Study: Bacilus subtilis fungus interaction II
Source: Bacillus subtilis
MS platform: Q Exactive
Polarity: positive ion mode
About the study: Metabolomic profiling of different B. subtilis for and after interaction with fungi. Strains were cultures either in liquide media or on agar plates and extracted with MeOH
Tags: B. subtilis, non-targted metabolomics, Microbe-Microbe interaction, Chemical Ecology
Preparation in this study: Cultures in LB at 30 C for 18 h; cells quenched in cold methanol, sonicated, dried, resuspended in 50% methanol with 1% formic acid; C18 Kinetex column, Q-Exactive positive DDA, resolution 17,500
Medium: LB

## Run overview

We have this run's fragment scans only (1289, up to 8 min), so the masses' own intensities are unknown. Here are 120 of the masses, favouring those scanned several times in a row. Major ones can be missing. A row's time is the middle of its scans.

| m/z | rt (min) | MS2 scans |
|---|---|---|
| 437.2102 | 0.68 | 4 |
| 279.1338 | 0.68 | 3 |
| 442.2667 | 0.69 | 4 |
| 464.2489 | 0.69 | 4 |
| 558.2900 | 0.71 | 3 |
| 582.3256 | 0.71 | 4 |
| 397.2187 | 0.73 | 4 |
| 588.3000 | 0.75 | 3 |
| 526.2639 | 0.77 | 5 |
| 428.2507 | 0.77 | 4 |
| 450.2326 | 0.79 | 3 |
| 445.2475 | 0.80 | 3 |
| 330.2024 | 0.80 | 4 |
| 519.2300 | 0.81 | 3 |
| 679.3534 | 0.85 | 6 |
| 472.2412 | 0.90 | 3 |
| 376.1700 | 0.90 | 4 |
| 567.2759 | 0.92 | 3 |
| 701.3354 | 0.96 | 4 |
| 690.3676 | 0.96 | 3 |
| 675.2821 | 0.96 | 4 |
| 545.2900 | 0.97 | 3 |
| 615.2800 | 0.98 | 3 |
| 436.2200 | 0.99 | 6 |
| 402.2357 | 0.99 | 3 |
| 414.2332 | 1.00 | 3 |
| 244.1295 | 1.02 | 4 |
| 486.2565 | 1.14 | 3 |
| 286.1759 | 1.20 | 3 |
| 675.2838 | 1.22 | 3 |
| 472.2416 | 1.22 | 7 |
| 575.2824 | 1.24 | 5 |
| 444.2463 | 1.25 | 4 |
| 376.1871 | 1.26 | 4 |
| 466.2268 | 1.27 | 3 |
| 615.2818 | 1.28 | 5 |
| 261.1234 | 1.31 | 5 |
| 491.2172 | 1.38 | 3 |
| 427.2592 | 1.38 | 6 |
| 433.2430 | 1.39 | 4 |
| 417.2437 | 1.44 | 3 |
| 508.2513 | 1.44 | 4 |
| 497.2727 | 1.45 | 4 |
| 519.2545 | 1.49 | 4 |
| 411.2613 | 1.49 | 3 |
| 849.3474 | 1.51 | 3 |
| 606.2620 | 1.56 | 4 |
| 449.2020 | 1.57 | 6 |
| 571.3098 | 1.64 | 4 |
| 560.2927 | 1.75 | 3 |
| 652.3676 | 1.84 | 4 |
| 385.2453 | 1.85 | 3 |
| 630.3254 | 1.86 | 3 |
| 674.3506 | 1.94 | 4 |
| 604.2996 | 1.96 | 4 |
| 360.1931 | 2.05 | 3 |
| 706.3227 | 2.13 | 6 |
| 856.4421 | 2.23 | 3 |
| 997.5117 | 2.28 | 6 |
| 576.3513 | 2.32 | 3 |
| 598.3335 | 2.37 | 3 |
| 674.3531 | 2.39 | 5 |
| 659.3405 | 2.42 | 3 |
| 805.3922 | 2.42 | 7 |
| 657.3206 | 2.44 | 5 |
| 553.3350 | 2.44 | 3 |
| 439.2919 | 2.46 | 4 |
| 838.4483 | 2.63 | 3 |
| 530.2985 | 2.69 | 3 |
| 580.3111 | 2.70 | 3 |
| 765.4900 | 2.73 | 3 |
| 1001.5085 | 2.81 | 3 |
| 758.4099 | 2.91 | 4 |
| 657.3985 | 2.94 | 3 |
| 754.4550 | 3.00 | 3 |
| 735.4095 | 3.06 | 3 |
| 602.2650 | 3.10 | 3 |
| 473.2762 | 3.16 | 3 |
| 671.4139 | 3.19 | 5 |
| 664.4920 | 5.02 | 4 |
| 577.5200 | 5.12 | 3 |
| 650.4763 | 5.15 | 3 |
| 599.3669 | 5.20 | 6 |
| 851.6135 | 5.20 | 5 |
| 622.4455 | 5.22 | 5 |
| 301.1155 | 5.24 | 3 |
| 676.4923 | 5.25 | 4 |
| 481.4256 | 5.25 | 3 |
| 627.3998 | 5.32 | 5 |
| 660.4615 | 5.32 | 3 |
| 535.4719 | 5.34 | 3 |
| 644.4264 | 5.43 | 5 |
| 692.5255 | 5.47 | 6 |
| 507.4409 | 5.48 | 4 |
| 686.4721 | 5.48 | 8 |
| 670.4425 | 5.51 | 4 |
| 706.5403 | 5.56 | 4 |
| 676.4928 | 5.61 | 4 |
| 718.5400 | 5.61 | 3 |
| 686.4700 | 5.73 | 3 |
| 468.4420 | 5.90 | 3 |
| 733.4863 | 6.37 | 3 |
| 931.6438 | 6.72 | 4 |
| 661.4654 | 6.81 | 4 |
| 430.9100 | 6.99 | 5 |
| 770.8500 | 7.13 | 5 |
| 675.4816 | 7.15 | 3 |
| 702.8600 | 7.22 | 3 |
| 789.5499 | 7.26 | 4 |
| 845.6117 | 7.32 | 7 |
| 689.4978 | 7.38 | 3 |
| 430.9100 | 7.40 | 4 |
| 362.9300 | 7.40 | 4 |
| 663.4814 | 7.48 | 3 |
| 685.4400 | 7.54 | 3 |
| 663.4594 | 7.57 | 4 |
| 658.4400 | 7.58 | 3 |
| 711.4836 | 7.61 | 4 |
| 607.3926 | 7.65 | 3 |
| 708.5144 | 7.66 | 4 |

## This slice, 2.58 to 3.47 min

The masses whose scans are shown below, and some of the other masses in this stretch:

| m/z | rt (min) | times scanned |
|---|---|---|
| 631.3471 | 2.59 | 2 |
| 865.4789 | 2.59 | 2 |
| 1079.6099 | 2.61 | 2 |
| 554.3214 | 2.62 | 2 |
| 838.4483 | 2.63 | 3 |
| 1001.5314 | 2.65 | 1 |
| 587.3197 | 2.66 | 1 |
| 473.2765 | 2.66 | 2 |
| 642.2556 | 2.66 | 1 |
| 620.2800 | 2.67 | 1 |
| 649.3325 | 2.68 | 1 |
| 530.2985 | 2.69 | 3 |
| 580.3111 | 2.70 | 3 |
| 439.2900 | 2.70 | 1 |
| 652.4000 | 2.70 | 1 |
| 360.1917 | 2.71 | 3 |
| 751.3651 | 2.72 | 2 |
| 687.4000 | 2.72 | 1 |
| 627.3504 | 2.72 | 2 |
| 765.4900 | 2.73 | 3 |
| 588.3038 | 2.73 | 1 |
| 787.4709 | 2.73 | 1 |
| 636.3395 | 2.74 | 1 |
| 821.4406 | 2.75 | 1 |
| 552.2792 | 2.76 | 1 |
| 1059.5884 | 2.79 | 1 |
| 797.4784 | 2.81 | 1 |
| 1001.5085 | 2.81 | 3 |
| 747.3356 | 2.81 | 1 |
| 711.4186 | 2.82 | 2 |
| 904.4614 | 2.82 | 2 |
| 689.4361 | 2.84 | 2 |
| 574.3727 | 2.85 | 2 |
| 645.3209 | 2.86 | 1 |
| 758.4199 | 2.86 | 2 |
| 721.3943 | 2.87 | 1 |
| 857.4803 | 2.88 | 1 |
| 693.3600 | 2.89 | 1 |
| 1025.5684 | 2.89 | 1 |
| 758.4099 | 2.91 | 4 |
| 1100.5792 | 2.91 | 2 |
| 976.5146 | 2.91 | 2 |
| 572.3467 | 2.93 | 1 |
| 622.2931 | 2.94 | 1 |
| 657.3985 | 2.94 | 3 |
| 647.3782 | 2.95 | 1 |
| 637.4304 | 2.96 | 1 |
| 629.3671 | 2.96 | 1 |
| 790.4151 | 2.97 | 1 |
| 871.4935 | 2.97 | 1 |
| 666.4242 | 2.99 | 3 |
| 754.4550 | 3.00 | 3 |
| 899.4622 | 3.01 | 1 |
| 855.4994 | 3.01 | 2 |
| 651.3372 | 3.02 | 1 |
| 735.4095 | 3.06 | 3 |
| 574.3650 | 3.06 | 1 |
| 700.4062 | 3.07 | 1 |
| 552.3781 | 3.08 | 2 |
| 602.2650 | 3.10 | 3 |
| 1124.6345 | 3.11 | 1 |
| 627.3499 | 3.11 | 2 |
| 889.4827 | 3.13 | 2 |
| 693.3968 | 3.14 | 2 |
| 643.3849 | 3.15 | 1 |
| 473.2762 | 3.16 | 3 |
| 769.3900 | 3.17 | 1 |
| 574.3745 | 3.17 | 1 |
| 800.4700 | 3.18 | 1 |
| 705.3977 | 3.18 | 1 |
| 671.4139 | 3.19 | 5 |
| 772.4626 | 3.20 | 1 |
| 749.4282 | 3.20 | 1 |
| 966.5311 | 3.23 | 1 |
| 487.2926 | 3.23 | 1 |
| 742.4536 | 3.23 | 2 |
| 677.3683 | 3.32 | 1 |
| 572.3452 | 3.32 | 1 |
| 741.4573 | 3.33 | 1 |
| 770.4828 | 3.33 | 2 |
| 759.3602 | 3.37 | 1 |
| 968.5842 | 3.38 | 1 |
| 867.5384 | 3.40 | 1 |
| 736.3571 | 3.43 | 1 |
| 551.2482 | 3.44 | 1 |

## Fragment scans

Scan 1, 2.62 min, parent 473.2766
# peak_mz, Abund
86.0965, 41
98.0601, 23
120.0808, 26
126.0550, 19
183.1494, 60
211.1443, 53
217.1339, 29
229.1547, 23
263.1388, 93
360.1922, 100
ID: C25H37N4O5+; most likely C25H36N4O5 as [M+H]+. No structure assigned. Class: Polypeptides.
Chance of each structure for C25H36N4O5 [M+H]+:
  CCC(C)C(N)C(=O)N1CCCC1C(=O)N1CCCC1C(=O)NC(Cc1ccccc1)C(=O)O (in silico) 0.10
  CC(C)CC(N)C(=O)N1CCCC1C(=O)N1CCCC1C(=O)NC(Cc1ccccc1)C(=O)O (in silico) 0.08
  not listed 0.82
Annotated peaks:
  360.1922 C19H26N3O4+
  263.1388 C14H19N2O3+
  229.1547 C11H21N2O3+
  217.1339 C13H17N2O+
  211.1443 C11H19N2O2+
  183.1494 C10H19N2O+
  126.0550 C6H8NO2+
  120.0808 C8H10N+
  98.0601 C5H8NO+
  86.0965 C5H12N+

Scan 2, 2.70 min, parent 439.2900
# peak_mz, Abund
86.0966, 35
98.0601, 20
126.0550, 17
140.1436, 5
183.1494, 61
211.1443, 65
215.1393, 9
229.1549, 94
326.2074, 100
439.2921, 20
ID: C22H39N4O5+; most likely C22H38N4O5 as [M+H]+. No structure assigned. Class: Polypeptides.
Chance of each structure for C22H38N4O5 [M+H]+:
  CC(C)CC(N)C(=O)N1CCCC1C(=O)N1CCCC1C(=O)NC(CC(C)C)C(=O)O 0.12
  CCC(C)C(NC(=O)C1CCCN1C(=O)C1CCCN1C(=O)C(N)CC(C)C)C(=O)O (in silico) 0.07
  CCC(C)C(N)C(=O)N1CCCC1C(=O)N1CCCC1C(=O)NC(C(=O)O)C(C)CC (in silico) 0.04
  not listed 0.77
Annotated peaks:
  439.2921 C22H39N4O5+ precursor
  326.2074 C16H28N3O4+
  229.1549 C11H21N2O3+
  215.1393 C10H19N2O3+
  211.1443 C11H19N2O2+
  183.1494 C10H19N2O+
  140.1436 C9H18N+
  126.0550 C6H8NO2+
  98.0601 C5H8NO+
  86.0966 C5H12N+

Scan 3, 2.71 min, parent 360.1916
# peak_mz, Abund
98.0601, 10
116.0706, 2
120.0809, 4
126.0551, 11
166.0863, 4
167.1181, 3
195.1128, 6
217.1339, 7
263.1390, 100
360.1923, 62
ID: C19H26N3O4+; most likely C19H25N3O4 as [M+H]+. No structure assigned. Class: Polypeptides.
Chance of each structure for C19H25N3O4 [M+H]+:
  Pro-Pro-Phe, O=C(O)C(Cc1ccccc1)NC(=O)C1CCCN1C(=O)C1CCCN1 0.56
  Pro-Phe-Pro, O=C(NC(Cc1ccccc1)C(=O)N1CCCC1C(=O)O)C1CCCN1 0.09
  not listed 0.35
Annotated peaks:
  360.1923 C19H26N3O4+ precursor
  263.1390 C14H19N2O3+ loss of C5H7NO
  217.1339 C13H17N2O+
  195.1128 C10H15N2O2+
  126.0551 C6H8NO2+
  98.0601 C5H8NO+

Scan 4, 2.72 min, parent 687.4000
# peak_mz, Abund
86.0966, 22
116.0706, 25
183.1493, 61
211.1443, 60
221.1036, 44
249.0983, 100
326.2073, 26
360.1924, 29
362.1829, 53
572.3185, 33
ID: Fragments with one fitting formula: 116.0706 C5H10NO2+, 86.0966 C5H12N+. Often a marker: 86.0966 (leucine or isoleucine immonium); isomers are possible.

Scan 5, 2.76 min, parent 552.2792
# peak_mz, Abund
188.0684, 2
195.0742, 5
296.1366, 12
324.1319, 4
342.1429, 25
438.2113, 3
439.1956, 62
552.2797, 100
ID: Tentatively CC(C)CC(NC(=O)C1CCCN1C(=O)C(Cc1ccccc1)NC(=O)C1CCCN1C(=O)CN)C(=O)O or a related isomer (C27H39N5O6, [M+Na]+). Class: Polypeptides.
Annotated peaks:
  552.2797 C27H39N5NaO6+ precursor
  439.1956 C21H28N4NaO5+
  438.2113 C21H29N5NaO4+
  195.0742 C7H12N2NaO3+

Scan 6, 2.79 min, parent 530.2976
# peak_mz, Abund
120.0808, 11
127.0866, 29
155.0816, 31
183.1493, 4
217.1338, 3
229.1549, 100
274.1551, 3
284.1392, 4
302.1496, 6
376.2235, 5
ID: Comes out with scan 5, and the two masses fit one molecule, C27H39N5O6, as [M+Na]+ there and [M+H]+ here. So this ion is probably C27H40N5O6+.
Chance of each structure for C27H39N5O6 [M+H]+:
  CCC(C)C(NC(=O)C1CCCN1C(=O)C(Cc1ccccc1)NC(=O)C1CCCN1C(=O)CN)C(=O)O 0.49
  CC(C)CC(NC(=O)C1CCCN1C(=O)C(Cc1ccccc1)NC(=O)C1CCCN1C(=O)CN)C(=O)O 0.21
  not listed 0.30
Annotated peaks:
  376.2235 C20H30N3O4+
  302.1496 C16H20N3O3+
  229.1549 C11H21N2O3+
  155.0816 C7H11N2O2+
  127.0866 C6H11N2O+
  120.0808 C8H10N+

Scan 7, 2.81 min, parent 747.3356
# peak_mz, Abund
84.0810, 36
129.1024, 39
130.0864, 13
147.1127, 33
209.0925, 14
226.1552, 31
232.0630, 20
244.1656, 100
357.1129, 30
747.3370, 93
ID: Formula only (level 4): ion C25H55N4O21+; adduct uncertain.
Annotated peaks:
  747.3370 C25H55N4O21+ precursor
  244.1656 C11H22N3O3+
  232.0630 C15H8N2O+•
  226.1552 C11H20N3O2+
  209.0925 C10H13N2O3+
  147.1127 C6H15N2O2+
  130.0864 C6H12NO2+
  129.1024 C6H13N2O+
  84.0810 C5H10N+

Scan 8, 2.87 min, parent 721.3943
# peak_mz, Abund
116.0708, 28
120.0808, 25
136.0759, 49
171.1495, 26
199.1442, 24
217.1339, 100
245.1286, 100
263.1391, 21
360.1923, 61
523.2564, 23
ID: C38H53N6O8+; most likely C38H52N6O8 as [M+H]+. No structure assigned.
Annotated peaks:
  523.2564 C28H35N4O6+
  360.1923 C19H26N3O4+
  263.1391 C14H19N2O3+
  245.1286 C14H17N2O2+
  217.1339 C13H17N2O+
  199.1442 C10H19N2O2+
  171.1495 C9H19N2O+
  136.0759 C8H10NO+
  120.0808 C8H10N+
  116.0708 C5H10NO2+

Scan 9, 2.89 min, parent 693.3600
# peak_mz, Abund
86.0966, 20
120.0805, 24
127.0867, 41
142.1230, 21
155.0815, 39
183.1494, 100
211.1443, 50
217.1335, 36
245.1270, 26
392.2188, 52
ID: C36H49N6O8+; most likely C36H48N6O8 as [M+H]+. No structure assigned. Class: Polypeptides.
Annotated peaks:
  392.2188 C20H30N3O5+
  217.1335 C13H17N2O+
  211.1443 C11H19N2O2+
  183.1494 C10H19N2O+
  155.0815 C7H11N2O2+
  142.1230 C8H16NO+
  127.0867 C6H11N2O+
  120.0805 C8H10N+
  86.0966 C5H12N+

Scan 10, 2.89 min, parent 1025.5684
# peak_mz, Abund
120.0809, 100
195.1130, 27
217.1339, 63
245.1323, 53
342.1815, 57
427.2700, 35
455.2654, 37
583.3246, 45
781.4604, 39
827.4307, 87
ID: Best ion formula, uncertain: C50H77N10O13+.
Annotated peaks:
  342.1815 C19H24N3O3+
  217.1339 C13H17N2O+
  195.1130 C10H15N2O2+
  120.0809 C8H10N+

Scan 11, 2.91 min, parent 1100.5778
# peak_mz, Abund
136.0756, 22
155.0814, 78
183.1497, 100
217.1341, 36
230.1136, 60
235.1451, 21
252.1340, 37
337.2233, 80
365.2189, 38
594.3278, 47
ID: Tentatively CCC(C)C(NC(=O)C1CCCN1C(=O)CNC(=O)C1CCCN1C(=O)C(Cc1ccccc1)NC(=O)C1CCCN1C(=O)C(Cc1ccc(O)cc1)NC(=O)C(N)C(C)C)C(=O)N1CCCC1C(=O)NC(CC(N)=O)C(=O)O or a related isomer (C55H77N11O13, [M+H]+). Class: Carboxylic acids and derivatives.
Chance of each structure for C55H77N11O13 [M+H]+:
  CCC(C)C(NC(=O)C1CCCN1C(=O)CNC(=O)C1CCCN1C(=O)C(Cc1ccccc1)NC(=O)C1CCCN1C(=O)C(Cc1ccc(O)cc1)NC(=O)C(N)C(C)C)C(=O)N1CCCC1C(=O)NC(CC(N)=O)C(=O)O 0.20
  not listed 0.80
Annotated peaks:
  252.1340 C12H18N3O3+
  235.1451 C13H19N2O2+
  230.1136 C9H16N3O4+
  217.1341 C13H17N2O+
  183.1497 C10H19N2O+
  155.0814 C7H11N2O2+
  136.0756 C8H10NO+

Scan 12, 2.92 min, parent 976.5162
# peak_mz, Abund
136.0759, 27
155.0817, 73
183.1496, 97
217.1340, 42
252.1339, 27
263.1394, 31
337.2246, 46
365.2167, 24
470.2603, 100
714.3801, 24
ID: Best ion formula, uncertain: C49H70N9O12+.
Annotated peaks:
  337.2246 C17H29N4O3+
  263.1394 C14H19N2O3+
  252.1339 C12H18N3O3+
  217.1340 C13H17N2O+
  183.1496 C10H19N2O+
  155.0817 C7H11N2O2+
  136.0759 C8H10NO+

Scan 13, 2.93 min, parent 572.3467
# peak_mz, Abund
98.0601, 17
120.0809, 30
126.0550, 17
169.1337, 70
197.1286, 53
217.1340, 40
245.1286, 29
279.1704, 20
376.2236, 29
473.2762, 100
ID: Tentatively CC(C)CC(NC(=O)C(Cc1ccccc1)NC(=O)C1CCCN1C(=O)C1CCCN1C(=O)C(N)C(C)C)C(=O)O or a related isomer (C30H45N5O6, [M+H]+). Class: Polypeptides.
Annotated peaks:
  473.2762 C25H37N4O5+ loss of C5H9NO
  376.2236 C20H30N3O4+
  279.1704 C15H23N2O3+
  245.1286 C14H17N2O2+
  217.1340 C13H17N2O+
  197.1286 C10H17N2O2+
  169.1337 C9H17N2O+
  126.0550 C6H8NO2+
  120.0809 C8H10N+
  98.0601 C5H8NO+

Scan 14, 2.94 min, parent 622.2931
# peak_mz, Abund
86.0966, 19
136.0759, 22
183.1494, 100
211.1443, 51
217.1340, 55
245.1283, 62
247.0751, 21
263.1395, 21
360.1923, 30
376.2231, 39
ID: C29H44N5O8S+; most likely C29H43N5O8S as [M+H]+. No structure assigned. Class: Polypeptides.
Annotated peaks:
  376.2231 C20H30N3O4+
  263.1395 C14H19N2O3+
  245.1283 C14H17N2O2+
  217.1340 C13H17N2O+
  211.1443 C11H19N2O2+
  183.1494 C10H19N2O+
  136.0759 C8H10NO+
  86.0966 C5H12N+

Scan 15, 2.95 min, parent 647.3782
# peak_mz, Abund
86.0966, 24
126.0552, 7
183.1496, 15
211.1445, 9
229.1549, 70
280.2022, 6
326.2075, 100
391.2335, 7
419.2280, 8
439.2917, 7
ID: C32H51N6O8+; most likely C32H50N6O8 as [M+H]+. No structure assigned. Class: Polypeptides.
Annotated peaks:
  439.2917 C22H39N4O5+
  419.2280 C21H31N4O5+
  326.2075 C16H28N3O4+
  280.2022 C15H26N3O2+
  229.1549 C11H21N2O3+
  211.1445 C11H19N2O2+
  183.1496 C10H19N2O+
  126.0552 C6H8NO2+
  86.0966 C5H12N+

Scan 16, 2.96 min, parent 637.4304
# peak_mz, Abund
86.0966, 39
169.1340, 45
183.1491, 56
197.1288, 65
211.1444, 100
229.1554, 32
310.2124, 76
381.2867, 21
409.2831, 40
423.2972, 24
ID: C32H57N6O7+; most likely C32H56N6O7 as [M+H]+. No structure assigned. Class: Polypeptides.
Annotated peaks:
  423.2972 C22H39N4O4+
  310.2124 C16H28N3O3+
  229.1554 C11H21N2O3+
  211.1444 C11H19N2O2+
  197.1288 C10H17N2O2+
  183.1491 C10H19N2O+
  169.1340 C9H17N2O+
  86.0966 C5H12N+

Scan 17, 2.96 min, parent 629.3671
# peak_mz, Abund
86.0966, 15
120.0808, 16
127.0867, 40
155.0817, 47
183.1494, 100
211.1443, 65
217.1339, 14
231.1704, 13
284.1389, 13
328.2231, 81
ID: Tentatively CCC(C)C(NC(=O)C1CCCN1C(=O)C(Cc1ccccc1)NC(=O)C1CCCN1C(=O)CN)C(=O)NC(C(=O)O)C(C)C or a related isomer (C32H48N6O7, [M+H]+). Class: Polypeptides.
Chance of each structure for C32H48N6O7 [M+H]+:
  CCC(C)C(NC(=O)C1CCCN1C(=O)C(Cc1ccccc1)NC(=O)C1CCCN1C(=O)CN)C(=O)NC(C(=O)O)C(C)C 0.42
  CC(C)CC(NC(=O)C1CCCN1C(=O)C(Cc1ccccc1)NC(=O)C1CCCN1C(=O)CN)C(=O)NC(C(=O)O)C(C)C (in silico) 0.07
  not listed 0.51
Annotated peaks:
  328.2231 C16H30N3O4+
  284.1389 C16H18N3O2+
  231.1704 C11H23N2O3+
  217.1339 C13H17N2O+
  211.1443 C11H19N2O2+
  183.1494 C10H19N2O+
  155.0817 C7H11N2O2+
  127.0867 C6H11N2O+
  120.0808 C8H10N+
  86.0966 C5H12N+

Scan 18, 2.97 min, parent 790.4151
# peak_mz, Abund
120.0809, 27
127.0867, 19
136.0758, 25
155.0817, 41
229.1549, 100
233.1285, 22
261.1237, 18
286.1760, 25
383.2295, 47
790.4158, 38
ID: Likely CCC(C)C(NC(=O)C1CCCN1C(=O)CNC(=O)C1CCCN1C(=O)C(Cc1ccccc1)NC(=O)C1CCCN1C(=O)C(N)Cc1ccc(O)cc1)C(=O)O or a close isomer (C41H55N7O9, [M+H]+).
Annotated peaks:
  790.4158 C41H56N7O9+ precursor
  286.1760 C13H24N3O4+
  261.1237 C14H17N2O3+
  233.1285 C13H17N2O2+
  229.1549 C11H21N2O3+
  155.0817 C7H11N2O2+
  136.0758 C8H10NO+
  127.0867 C6H11N2O+
  120.0809 C8H10N+

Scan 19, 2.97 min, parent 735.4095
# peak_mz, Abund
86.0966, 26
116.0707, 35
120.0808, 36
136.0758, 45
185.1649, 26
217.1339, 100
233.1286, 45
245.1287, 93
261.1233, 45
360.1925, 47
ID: Tentatively CC(C)CC(N)C(=O)NC(C(=O)NC(Cc1ccc(O)cc1)C(=O)N1CCCC1C(=O)NC(Cc1ccccc1)C(=O)N1CCCC1C(=O)O)C(C)C or a related isomer (C39H54N6O8, [M+H]+). Class: Polypeptides.
Annotated peaks:
  360.1925 C19H26N3O4+
  261.1233 C14H17N2O3+
  245.1287 C14H17N2O2+
  233.1286 C13H17N2O2+
  217.1339 C13H17N2O+
  185.1649 C10H21N2O+
  136.0758 C8H10NO+
  120.0808 C8H10N+
  116.0707 C5H10NO2+
  86.0966 C5H12N+

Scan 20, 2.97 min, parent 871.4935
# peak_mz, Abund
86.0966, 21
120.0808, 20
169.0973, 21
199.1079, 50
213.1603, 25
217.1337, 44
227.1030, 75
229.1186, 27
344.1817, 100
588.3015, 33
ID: C43H67N8O11+; most likely C43H66N8O11 as [M+H]+. No structure assigned.
Annotated peaks:
  217.1337 C13H17N2O+
  213.1603 C11H21N2O2+
  199.1079 C9H15N2O3+
  169.0973 C8H13N2O2+
  120.0808 C8H10N+
  86.0966 C5H12N+

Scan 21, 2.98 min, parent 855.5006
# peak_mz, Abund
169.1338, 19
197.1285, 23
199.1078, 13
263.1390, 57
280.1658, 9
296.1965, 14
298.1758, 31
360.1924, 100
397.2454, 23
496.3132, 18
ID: Tentatively CC(C)C(NC(=O)C(NC(=O)C1CCCN1C(=O)C(N)C(C)O)C(C)C)C(=O)NC(C(=O)N1CCCC1C(=O)N1CCCC1C(=O)NC(Cc1ccccc1)C(=O)O)C(C)C or a related isomer (C43H66N8O10, [M+H]+). Class: Polypeptides.
Annotated peaks:
  298.1758 C14H24N3O4+
  296.1965 C15H26N3O3+
  280.1658 C14H22N3O3+
  263.1390 C14H19N2O3+
  199.1078 C9H15N2O3+
  197.1285 C10H17N2O2+
  169.1338 C9H17N2O+

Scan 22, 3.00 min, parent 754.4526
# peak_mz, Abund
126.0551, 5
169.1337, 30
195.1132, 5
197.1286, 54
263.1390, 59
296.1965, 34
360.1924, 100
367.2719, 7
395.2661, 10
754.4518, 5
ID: C39H60N7O8+; most likely C39H59N7O8 as [M+H]+. No structure assigned. Class: Polypeptides.
Chance of each structure for C39H59N7O8 [M+H]+:
  CC(C)C(N)C(=O)N1CCCC1C(=O)NC(C(=O)NC(C(=O)N1CCCC1C(=O)N1CCCC1C(=O)NC(Cc1ccccc1)C(=O)O)C(C)C)C(C)C (in silico) 0.12
  not listed 0.88
Annotated peaks:
  754.4518 C39H60N7O8+ precursor
  367.2719 C19H35N4O3+
  296.1965 C15H26N3O3+
  263.1390 C14H19N2O3+
  197.1286 C10H17N2O2+
  195.1132 C10H15N2O2+
  169.1337 C9H17N2O+
  126.0551 C6H8NO2+

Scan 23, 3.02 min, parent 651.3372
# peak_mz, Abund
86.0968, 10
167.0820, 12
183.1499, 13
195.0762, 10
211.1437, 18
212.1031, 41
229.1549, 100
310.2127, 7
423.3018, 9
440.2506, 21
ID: C30H47N6O10+; most likely C30H46N6O10 as [M+H]+. No structure assigned.
Annotated peaks:
  423.3018 C27H39N2O2+
  310.2127 C16H28N3O3+
  229.1549 C11H21N2O3+
  212.1031 C9H14N3O3+
  211.1437 C11H19N2O2+
  195.0762 C9H11N2O3+
  183.1499 C10H19N2O+
  167.0820 C8H11N2O2+
  86.0968 C5H12N+

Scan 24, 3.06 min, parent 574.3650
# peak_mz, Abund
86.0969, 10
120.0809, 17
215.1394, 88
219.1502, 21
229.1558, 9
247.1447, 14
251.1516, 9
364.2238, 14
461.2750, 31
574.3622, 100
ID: Fragments with one fitting formula: 120.0809 C8H10N+, 86.0969 C5H12N+. Often a marker: 120.0809 (phenylalanine immonium); isomers are possible.

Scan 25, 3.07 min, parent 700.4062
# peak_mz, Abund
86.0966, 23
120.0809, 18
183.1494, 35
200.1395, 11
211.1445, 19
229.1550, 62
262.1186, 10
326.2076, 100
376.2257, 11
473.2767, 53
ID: Fragments with one fitting formula: 120.0809 C8H10N+, 86.0966 C5H12N+. Often a marker: 120.0809 (phenylalanine immonium), 86.0966 (leucine or isoleucine immonium); isomers are possible.

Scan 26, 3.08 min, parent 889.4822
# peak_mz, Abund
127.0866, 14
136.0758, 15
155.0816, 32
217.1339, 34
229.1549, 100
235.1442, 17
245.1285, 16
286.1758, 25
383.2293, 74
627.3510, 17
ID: Tentatively CCC(C)C(NC(=O)C1CCCN1C(=O)CNC(=O)C1CCCN1C(=O)C(Cc1ccccc1)NC(=O)C1CCCN1C(=O)C(Cc1ccc(O)cc1)NC(=O)C(N)C(C)C)C(=O)O or a related isomer (C46H64N8O10, [M+H]+). Class: Carboxylic acids and derivatives.
Chance of each structure for C46H64N8O10 [M+H]+:
  CCC(C)C(NC(=O)C1CCCN1C(=O)CNC(=O)C1CCCN1C(=O)C(Cc1ccccc1)NC(=O)C1CCCN1C(=O)C(Cc1ccc(O)cc1)NC(=O)C(N)C(C)C)C(=O)O 0.37
  CCC(C)C(NC(=O)C1CCCN1C(=O)CNC(=O)C1CCCN1C(=O)C(Cc1ccccc1)NC(=O)C1CCCN1C(=O)C(NC(=O)C(N)Cc1ccc(O)cc1)C(C)C)C(=O)O (in silico) 0.03
  not listed 0.60
Annotated peaks:
  286.1758 C13H24N3O4+
  245.1285 C14H17N2O2+
  235.1442 C13H19N2O2+
  229.1549 C11H21N2O3+
  217.1339 C13H17N2O+
  155.0816 C7H11N2O2+
  136.0758 C8H10NO+
  127.0866 C6H11N2O+

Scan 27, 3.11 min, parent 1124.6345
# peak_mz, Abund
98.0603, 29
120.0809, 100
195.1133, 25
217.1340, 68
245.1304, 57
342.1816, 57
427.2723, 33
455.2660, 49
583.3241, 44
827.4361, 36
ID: Fragments with one fitting formula: 120.0809 C8H10N+, 98.0603 C5H8NO+. Often a marker: 120.0809 (phenylalanine immonium); isomers are possible.

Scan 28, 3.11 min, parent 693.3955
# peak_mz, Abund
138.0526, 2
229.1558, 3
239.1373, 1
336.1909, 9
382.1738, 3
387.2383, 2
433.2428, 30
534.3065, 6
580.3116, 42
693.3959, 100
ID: C35H54N6NaO7+; most likely C35H54N6O7 as [M+Na]+. No structure assigned. Class: Polypeptides.
Chance of each structure for C35H54N6O7 [M+Na]+:
  CC(C)CC(NC(=O)C(Cc1ccccc1)NC(=O)C1CCCN1C(=O)C1CCCN1C(=O)C(NC(=O)C(N)C(C)C)C(C)C)C(=O)O 0.45
  CCC(C)C(NC(=O)C(Cc1ccccc1)NC(=O)C1CCCN1C(=O)C1CCCN1C(=O)C(NC(=O)C(N)C(C)C)C(C)C)C(=O)O (in silico) 0.05
  not listed 0.50

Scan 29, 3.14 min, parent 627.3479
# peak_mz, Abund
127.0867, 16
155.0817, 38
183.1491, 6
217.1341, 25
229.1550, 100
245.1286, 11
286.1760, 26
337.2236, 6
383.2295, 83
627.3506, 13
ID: Likely Isoleucine, L-prolyl-phenylalanyl-prolylglycyl-prolyl-, CCC(C)C(NC(=O)C1CCCN1C(=O)CNC(=O)C1CCCN1C(=O)C(Cc1ccccc1)NC(=O)C1CCCN1)C(=O)O or a close isomer (C32H46N6O7, [M+H]+). Class: Polypeptides.
Annotated peaks:
  627.3506 C32H47N6O7+ precursor
  383.2295 C18H31N4O5+
  286.1760 C13H24N3O4+
  245.1286 C14H17N2O2+
  229.1550 C11H21N2O3+
  217.1341 C13H17N2O+
  183.1491 C10H19N2O+
  155.0817 C7H11N2O2+
  127.0867 C6H11N2O+

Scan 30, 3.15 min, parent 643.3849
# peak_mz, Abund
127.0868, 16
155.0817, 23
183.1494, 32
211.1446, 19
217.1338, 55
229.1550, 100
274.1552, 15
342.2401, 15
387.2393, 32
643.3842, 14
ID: Tentatively CCC(C)C(NC(=O)C1CCCN1C(=O)C(Cc1ccccc1)NC(=O)C1CCCN1C(=O)CN)C(=O)NC(CC(C)C)C(=O)O or a related isomer (C33H50N6O7, [M+H]+). Class: Polypeptides.
Annotated peaks:
  643.3842 C33H51N6O7+ precursor
  342.2401 C17H32N3O4+
  274.1552 C15H20N3O2+
  229.1550 C11H21N2O3+
  217.1338 C13H17N2O+
  211.1446 C11H19N2O2+
  183.1494 C10H19N2O+
  155.0817 C7H11N2O2+
  127.0868 C6H11N2O+

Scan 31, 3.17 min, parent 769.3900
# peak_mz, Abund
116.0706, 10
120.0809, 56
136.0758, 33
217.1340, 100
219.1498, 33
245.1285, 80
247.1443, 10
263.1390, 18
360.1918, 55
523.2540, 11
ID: Fragments with one fitting formula: 120.0809 C8H10N+, 116.0706 C5H10NO2+. Often a marker: 120.0809 (phenylalanine immonium); isomers are possible.

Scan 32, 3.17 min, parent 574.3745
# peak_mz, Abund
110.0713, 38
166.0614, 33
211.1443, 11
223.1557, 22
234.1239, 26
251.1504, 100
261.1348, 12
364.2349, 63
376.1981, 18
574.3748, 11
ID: C29H48N7O5+; most likely C29H47N7O5 as [M+H]+. No structure assigned. Class: Carboxylic acids and derivatives.
Annotated peaks:
  574.3748 C29H48N7O5+ precursor
  376.1981 C18H26N5O4+
  364.2349 C18H30N5O3+
  261.1348 C13H17N4O2+
  251.1504 C12H19N4O2+
  234.1239 C12H16N3O2+
  223.1557 C11H19N4O+
  211.1443 C11H19N2O2+
  166.0614 C7H8N3O2+
  110.0713 C5H8N3+

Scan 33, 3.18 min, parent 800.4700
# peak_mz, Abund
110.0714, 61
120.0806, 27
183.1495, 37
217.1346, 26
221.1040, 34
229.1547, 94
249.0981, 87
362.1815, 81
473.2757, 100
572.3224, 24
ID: Best ion formula, uncertain: C39H62N9O9+.
Annotated peaks:
  229.1547 C11H21N2O3+
  221.1040 C10H13N4O2+
  217.1346 C13H17N2O+
  183.1495 C10H19N2O+
  120.0806 C8H10N+
  110.0714 C5H8N3+

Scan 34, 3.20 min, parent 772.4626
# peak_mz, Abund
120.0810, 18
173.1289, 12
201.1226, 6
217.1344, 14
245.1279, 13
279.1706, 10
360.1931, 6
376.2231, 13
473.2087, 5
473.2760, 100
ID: C39H62N7O9+; most likely C39H61N7O9 as [M+H]+. No structure assigned. Class: Polypeptides.
Annotated peaks:
  279.1706 C15H23N2O3+
  245.1279 C14H17N2O2+
  217.1344 C13H17N2O+
  173.1289 C8H17N2O2+
  120.0810 C8H10N+

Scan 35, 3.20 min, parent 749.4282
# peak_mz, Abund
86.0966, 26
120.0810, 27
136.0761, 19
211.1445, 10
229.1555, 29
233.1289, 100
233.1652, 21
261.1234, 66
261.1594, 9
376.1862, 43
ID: C40H57N6O8+; most likely C40H56N6O8 as [M+H]+. No structure assigned. Class: Polypeptides.
Annotated peaks:
  376.1862 C19H26N3O5+
  261.1594 C15H21N2O2+
  261.1234 C14H17N2O3+
  233.1652 C14H21N2O+
  233.1289 C13H17N2O2+
  229.1555 C11H21N2O3+
  211.1445 C11H19N2O2+
  136.0761 C8H10NO+
  120.0810 C8H10N+
  86.0966 C5H12N+

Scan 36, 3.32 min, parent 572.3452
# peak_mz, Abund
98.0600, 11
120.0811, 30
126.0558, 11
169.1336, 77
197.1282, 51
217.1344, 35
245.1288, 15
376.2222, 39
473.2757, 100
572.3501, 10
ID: Tentatively CC(C)CC(NC(=O)C(Cc1ccccc1)NC(=O)C1CCCN1C(=O)C1CCCN1C(=O)C(N)C(C)C)C(=O)O or a related isomer (C30H45N5O6, [M+H]+). Class: Polypeptides.
Annotated peaks:
  572.3501 C30H46N5O6+ precursor
  473.2757 C25H37N4O5+ loss of C5H9NO
  376.2222 C20H30N3O4+
  245.1288 C14H17N2O2+
  217.1344 C13H17N2O+
  197.1282 C10H17N2O2+
  169.1336 C9H17N2O+
  126.0558 C6H8NO2+
  120.0811 C8H10N+
  98.0600 C5H8NO+

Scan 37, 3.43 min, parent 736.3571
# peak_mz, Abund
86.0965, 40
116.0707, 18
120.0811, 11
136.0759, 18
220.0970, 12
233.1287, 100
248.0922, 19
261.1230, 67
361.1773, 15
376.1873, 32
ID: C38H50N5O10+; most likely C38H49N5O10 as [M+H]+. No structure assigned. Class: Carboxylic acids and derivatives.
Annotated peaks:
  376.1873 C19H26N3O5+
  361.1773 C19H25N2O5+
  261.1230 C14H17N2O3+
  233.1287 C13H17N2O2+
  220.0970 C12H14NO3+
  136.0759 C8H10NO+
  120.0811 C8H10N+
  116.0707 C5H10NO2+
  86.0965 C5H12N+

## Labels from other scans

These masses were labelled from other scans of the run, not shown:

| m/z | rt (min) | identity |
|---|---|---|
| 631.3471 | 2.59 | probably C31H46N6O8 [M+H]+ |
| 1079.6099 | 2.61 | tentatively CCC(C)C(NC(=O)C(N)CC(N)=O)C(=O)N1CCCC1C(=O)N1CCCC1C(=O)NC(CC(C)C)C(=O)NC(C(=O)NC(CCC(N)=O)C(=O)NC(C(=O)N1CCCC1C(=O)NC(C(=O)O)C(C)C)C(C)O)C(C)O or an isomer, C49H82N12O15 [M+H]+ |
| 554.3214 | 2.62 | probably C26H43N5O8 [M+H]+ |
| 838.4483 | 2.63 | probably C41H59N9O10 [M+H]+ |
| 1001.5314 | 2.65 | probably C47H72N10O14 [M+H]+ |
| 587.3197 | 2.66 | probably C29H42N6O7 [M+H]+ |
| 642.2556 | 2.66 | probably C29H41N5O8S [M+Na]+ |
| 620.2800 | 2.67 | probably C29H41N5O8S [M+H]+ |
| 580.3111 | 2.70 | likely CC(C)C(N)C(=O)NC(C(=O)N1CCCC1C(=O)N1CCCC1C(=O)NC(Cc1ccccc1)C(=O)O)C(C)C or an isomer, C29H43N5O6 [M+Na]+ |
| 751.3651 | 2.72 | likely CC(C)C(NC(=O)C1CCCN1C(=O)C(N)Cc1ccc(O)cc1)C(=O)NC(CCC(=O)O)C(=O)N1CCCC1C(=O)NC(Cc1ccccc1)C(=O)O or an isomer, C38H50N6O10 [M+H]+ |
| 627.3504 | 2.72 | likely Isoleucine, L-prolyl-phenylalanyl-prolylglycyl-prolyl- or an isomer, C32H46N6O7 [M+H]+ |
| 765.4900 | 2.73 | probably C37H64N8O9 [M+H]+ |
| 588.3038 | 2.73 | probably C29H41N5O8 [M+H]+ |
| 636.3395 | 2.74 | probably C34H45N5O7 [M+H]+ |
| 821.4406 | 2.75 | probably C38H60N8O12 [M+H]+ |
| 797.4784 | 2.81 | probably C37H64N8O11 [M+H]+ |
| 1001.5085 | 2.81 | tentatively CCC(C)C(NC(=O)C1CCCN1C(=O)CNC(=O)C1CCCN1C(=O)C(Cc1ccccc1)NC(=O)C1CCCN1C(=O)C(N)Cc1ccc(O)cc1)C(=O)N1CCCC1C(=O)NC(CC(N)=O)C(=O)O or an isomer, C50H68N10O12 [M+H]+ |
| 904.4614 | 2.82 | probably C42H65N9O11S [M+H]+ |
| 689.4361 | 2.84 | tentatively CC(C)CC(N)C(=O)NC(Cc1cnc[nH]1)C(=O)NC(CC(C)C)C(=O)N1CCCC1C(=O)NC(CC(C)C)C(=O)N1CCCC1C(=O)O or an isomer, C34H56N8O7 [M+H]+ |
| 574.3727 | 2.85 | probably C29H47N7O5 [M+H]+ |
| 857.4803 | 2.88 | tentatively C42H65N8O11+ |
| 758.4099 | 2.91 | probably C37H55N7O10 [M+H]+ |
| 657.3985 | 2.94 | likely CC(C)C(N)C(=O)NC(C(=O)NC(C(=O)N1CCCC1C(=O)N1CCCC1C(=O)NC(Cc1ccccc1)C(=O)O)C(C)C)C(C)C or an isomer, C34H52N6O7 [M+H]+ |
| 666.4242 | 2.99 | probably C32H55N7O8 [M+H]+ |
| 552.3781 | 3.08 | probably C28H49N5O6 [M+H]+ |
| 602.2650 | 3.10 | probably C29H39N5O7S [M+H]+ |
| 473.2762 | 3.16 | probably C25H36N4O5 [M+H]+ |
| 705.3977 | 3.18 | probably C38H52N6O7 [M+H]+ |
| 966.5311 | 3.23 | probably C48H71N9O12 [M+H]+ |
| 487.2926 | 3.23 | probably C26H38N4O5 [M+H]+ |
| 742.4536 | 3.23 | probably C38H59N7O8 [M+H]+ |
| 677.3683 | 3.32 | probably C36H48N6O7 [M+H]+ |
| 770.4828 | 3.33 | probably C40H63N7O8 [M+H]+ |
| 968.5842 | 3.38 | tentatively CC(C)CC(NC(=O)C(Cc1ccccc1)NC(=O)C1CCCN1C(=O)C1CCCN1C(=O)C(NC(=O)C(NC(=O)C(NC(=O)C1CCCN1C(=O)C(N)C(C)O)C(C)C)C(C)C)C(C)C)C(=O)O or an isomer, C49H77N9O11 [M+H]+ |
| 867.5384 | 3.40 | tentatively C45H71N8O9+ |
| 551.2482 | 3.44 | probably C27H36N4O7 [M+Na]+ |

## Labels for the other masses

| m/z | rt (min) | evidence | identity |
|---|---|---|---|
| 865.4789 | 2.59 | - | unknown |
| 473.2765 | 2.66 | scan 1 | probably C25H36N4O5 [M+H]+ |
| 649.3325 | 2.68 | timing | probably [M+Na]+ of the molecule that gives 627.3504 (C32H46N6O7) |
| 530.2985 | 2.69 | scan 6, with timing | probably [M+H]+ of the molecule that gives 552.2792 (C27H39N5O6) |
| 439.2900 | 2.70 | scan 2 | probably C22H38N4O5 [M+H]+ |
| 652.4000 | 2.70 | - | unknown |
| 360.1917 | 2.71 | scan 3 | probably C19H25N3O4 [M+H]+ |
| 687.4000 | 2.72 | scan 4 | unknown |
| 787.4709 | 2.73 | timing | probably [M+Na]+ of the molecule that gives 765.4900 (C37H64N8O9) |
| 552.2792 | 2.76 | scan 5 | tentatively CC(C)CC(NC(=O)C1CCCN1C(=O)C(Cc1ccccc1)NC(=O)C1CCCN1C(=O)CN)C(=O)O or an isomer, C27H39N5O6 [M+Na]+ |
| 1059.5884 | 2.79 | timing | probably [2M+H]+ of the molecule that gives 552.2792 (C27H39N5O6) |
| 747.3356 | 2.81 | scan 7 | C25H55N4O21+ |
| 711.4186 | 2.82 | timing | probably [M+Na]+ of the molecule that gives 689.4361 (C34H56N8O7) |
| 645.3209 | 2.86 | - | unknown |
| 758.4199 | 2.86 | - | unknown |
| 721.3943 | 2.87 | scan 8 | probably C38H52N6O8 [M+H]+ |
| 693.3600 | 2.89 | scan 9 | probably C36H48N6O8 [M+H]+ |
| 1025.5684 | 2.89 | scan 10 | tentatively C50H77N10O13+ |
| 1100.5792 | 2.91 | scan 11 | tentatively CCC(C)C(NC(=O)C1CCCN1C(=O)CNC(=O)C1CCCN1C(=O)C(Cc1ccccc1)NC(=O)C1CCCN1C(=O)C(Cc1ccc(O)cc1)NC(=O)C(N)C(C)C)C(=O)N1CCCC1C(=O)NC(CC(N)=O)C(=O)O or an isomer, C55H77N11O13 [M+H]+ |
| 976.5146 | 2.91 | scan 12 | tentatively C49H70N9O12+ |
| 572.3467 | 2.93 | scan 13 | tentatively CC(C)CC(NC(=O)C(Cc1ccccc1)NC(=O)C1CCCN1C(=O)C1CCCN1C(=O)C(N)C(C)C)C(=O)O or an isomer, C30H45N5O6 [M+H]+ |
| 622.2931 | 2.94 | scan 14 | probably C29H43N5O8S [M+H]+ |
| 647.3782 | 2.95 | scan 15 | probably C32H50N6O8 [M+H]+ |
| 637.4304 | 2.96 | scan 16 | probably C32H56N6O7 [M+H]+ |
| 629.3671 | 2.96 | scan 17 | tentatively CCC(C)C(NC(=O)C1CCCN1C(=O)C(Cc1ccccc1)NC(=O)C1CCCN1C(=O)CN)C(=O)NC(C(=O)O)C(C)C or an isomer, C32H48N6O7 [M+H]+ |
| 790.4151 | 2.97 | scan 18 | likely CCC(C)C(NC(=O)C1CCCN1C(=O)CNC(=O)C1CCCN1C(=O)C(Cc1ccccc1)NC(=O)C1CCCN1C(=O)C(N)Cc1ccc(O)cc1)C(=O)O or an isomer, C41H55N7O9 [M+H]+ |
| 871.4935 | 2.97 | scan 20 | probably C43H66N8O11 [M+H]+ |
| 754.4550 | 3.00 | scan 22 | probably C39H59N7O8 [M+H]+ |
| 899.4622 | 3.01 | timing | probably [M+2Na-H]+ of the molecule that gives 855.4994 (C43H66N8O10) |
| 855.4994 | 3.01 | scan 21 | tentatively CC(C)C(NC(=O)C(NC(=O)C1CCCN1C(=O)C(N)C(C)O)C(C)C)C(=O)NC(C(=O)N1CCCC1C(=O)N1CCCC1C(=O)NC(Cc1ccccc1)C(=O)O)C(C)C or an isomer, C43H66N8O10 [M+H]+ |
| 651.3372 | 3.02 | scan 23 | probably C30H46N6O10 [M+H]+ |
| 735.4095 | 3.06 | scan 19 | tentatively CC(C)CC(N)C(=O)NC(C(=O)NC(Cc1ccc(O)cc1)C(=O)N1CCCC1C(=O)NC(Cc1ccccc1)C(=O)N1CCCC1C(=O)O)C(C)C or an isomer, C39H54N6O8 [M+H]+ |
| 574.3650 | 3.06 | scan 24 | unknown |
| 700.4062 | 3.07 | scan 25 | unknown |
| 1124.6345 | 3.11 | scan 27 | unknown |
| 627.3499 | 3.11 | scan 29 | likely Isoleucine, L-prolyl-phenylalanyl-prolylglycyl-prolyl- or an isomer, C32H46N6O7 [M+H]+ |
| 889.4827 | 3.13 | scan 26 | tentatively CCC(C)C(NC(=O)C1CCCN1C(=O)CNC(=O)C1CCCN1C(=O)C(Cc1ccccc1)NC(=O)C1CCCN1C(=O)C(Cc1ccc(O)cc1)NC(=O)C(N)C(C)C)C(=O)O or an isomer, C46H64N8O10 [M+H]+ |
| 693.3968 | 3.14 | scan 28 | probably C35H54N6O7 [M+Na]+ |
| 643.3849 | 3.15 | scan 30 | tentatively CCC(C)C(NC(=O)C1CCCN1C(=O)C(Cc1ccccc1)NC(=O)C1CCCN1C(=O)CN)C(=O)NC(CC(C)C)C(=O)O or an isomer, C33H50N6O7 [M+H]+ |
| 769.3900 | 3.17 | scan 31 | unknown |
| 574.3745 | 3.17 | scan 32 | probably C29H47N7O5 [M+H]+ |
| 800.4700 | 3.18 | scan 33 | tentatively C39H62N9O9+ |
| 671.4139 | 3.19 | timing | probably [M+H]+ of the molecule that gives 693.3968 (C35H54N6O7) |
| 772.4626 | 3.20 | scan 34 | probably C39H61N7O9 [M+H]+ |
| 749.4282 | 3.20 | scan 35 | probably C40H56N6O8 [M+H]+ |
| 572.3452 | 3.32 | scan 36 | tentatively CC(C)CC(NC(=O)C(Cc1ccccc1)NC(=O)C1CCCN1C(=O)C1CCCN1C(=O)C(N)C(C)C)C(=O)O or an isomer, C30H45N5O6 [M+H]+ |
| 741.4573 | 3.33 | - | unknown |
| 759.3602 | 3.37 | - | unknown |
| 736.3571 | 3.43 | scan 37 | probably C38H49N5O10 [M+H]+ |

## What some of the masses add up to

- At 2.72 min, 2 masses probably come from one molecule, likely Isoleucine, L-prolyl-phenylalanyl-prolylglycyl-prolyl- or an isomer (C32H46N6O7): 627.3504 [M+H]+ and 649.3325 [M+Na]+.
- At 2.73 min, 2 masses probably come from one molecule, C37H64N8O9: 765.4900 [M+H]+ and 787.4709 [M+Na]+.
- At 2.76 min, 3 masses probably come from one molecule, tentatively CC(C)CC(NC(=O)C1CCCN1C(=O)C(Cc1ccccc1)NC(=O)C1CCCN1C(=O)CN)C(=O)O or an isomer (C27H39N5O6): 552.2792 [M+Na]+, 530.2985 [M+H]+ and 1059.5884 [2M+H]+.
- At 2.84 min, 2 masses probably come from one molecule, tentatively CC(C)CC(N)C(=O)NC(Cc1cnc[nH]1)C(=O)NC(CC(C)C)C(=O)N1CCCC1C(=O)NC(CC(C)C)C(=O)N1CCCC1C(=O)O or an isomer (C34H56N8O7): 689.4361 [M+H]+ and 711.4186 [M+Na]+.
- At 3.01 min, 2 masses probably come from one molecule, tentatively CC(C)C(NC(=O)C(NC(=O)C1CCCN1C(=O)C(N)C(C)O)C(C)C)C(=O)NC(C(=O)N1CCCC1C(=O)N1CCCC1C(=O)NC(Cc1ccccc1)C(=O)O)C(C)C or an isomer (C43H66N8O10): 855.4994 [M+H]+ and 899.4622 [M+2Na-H]+.
- At 3.14 min, 2 masses probably come from one molecule, C35H54N6O7: 693.3968 [M+Na]+ and 671.4139 [M+H]+.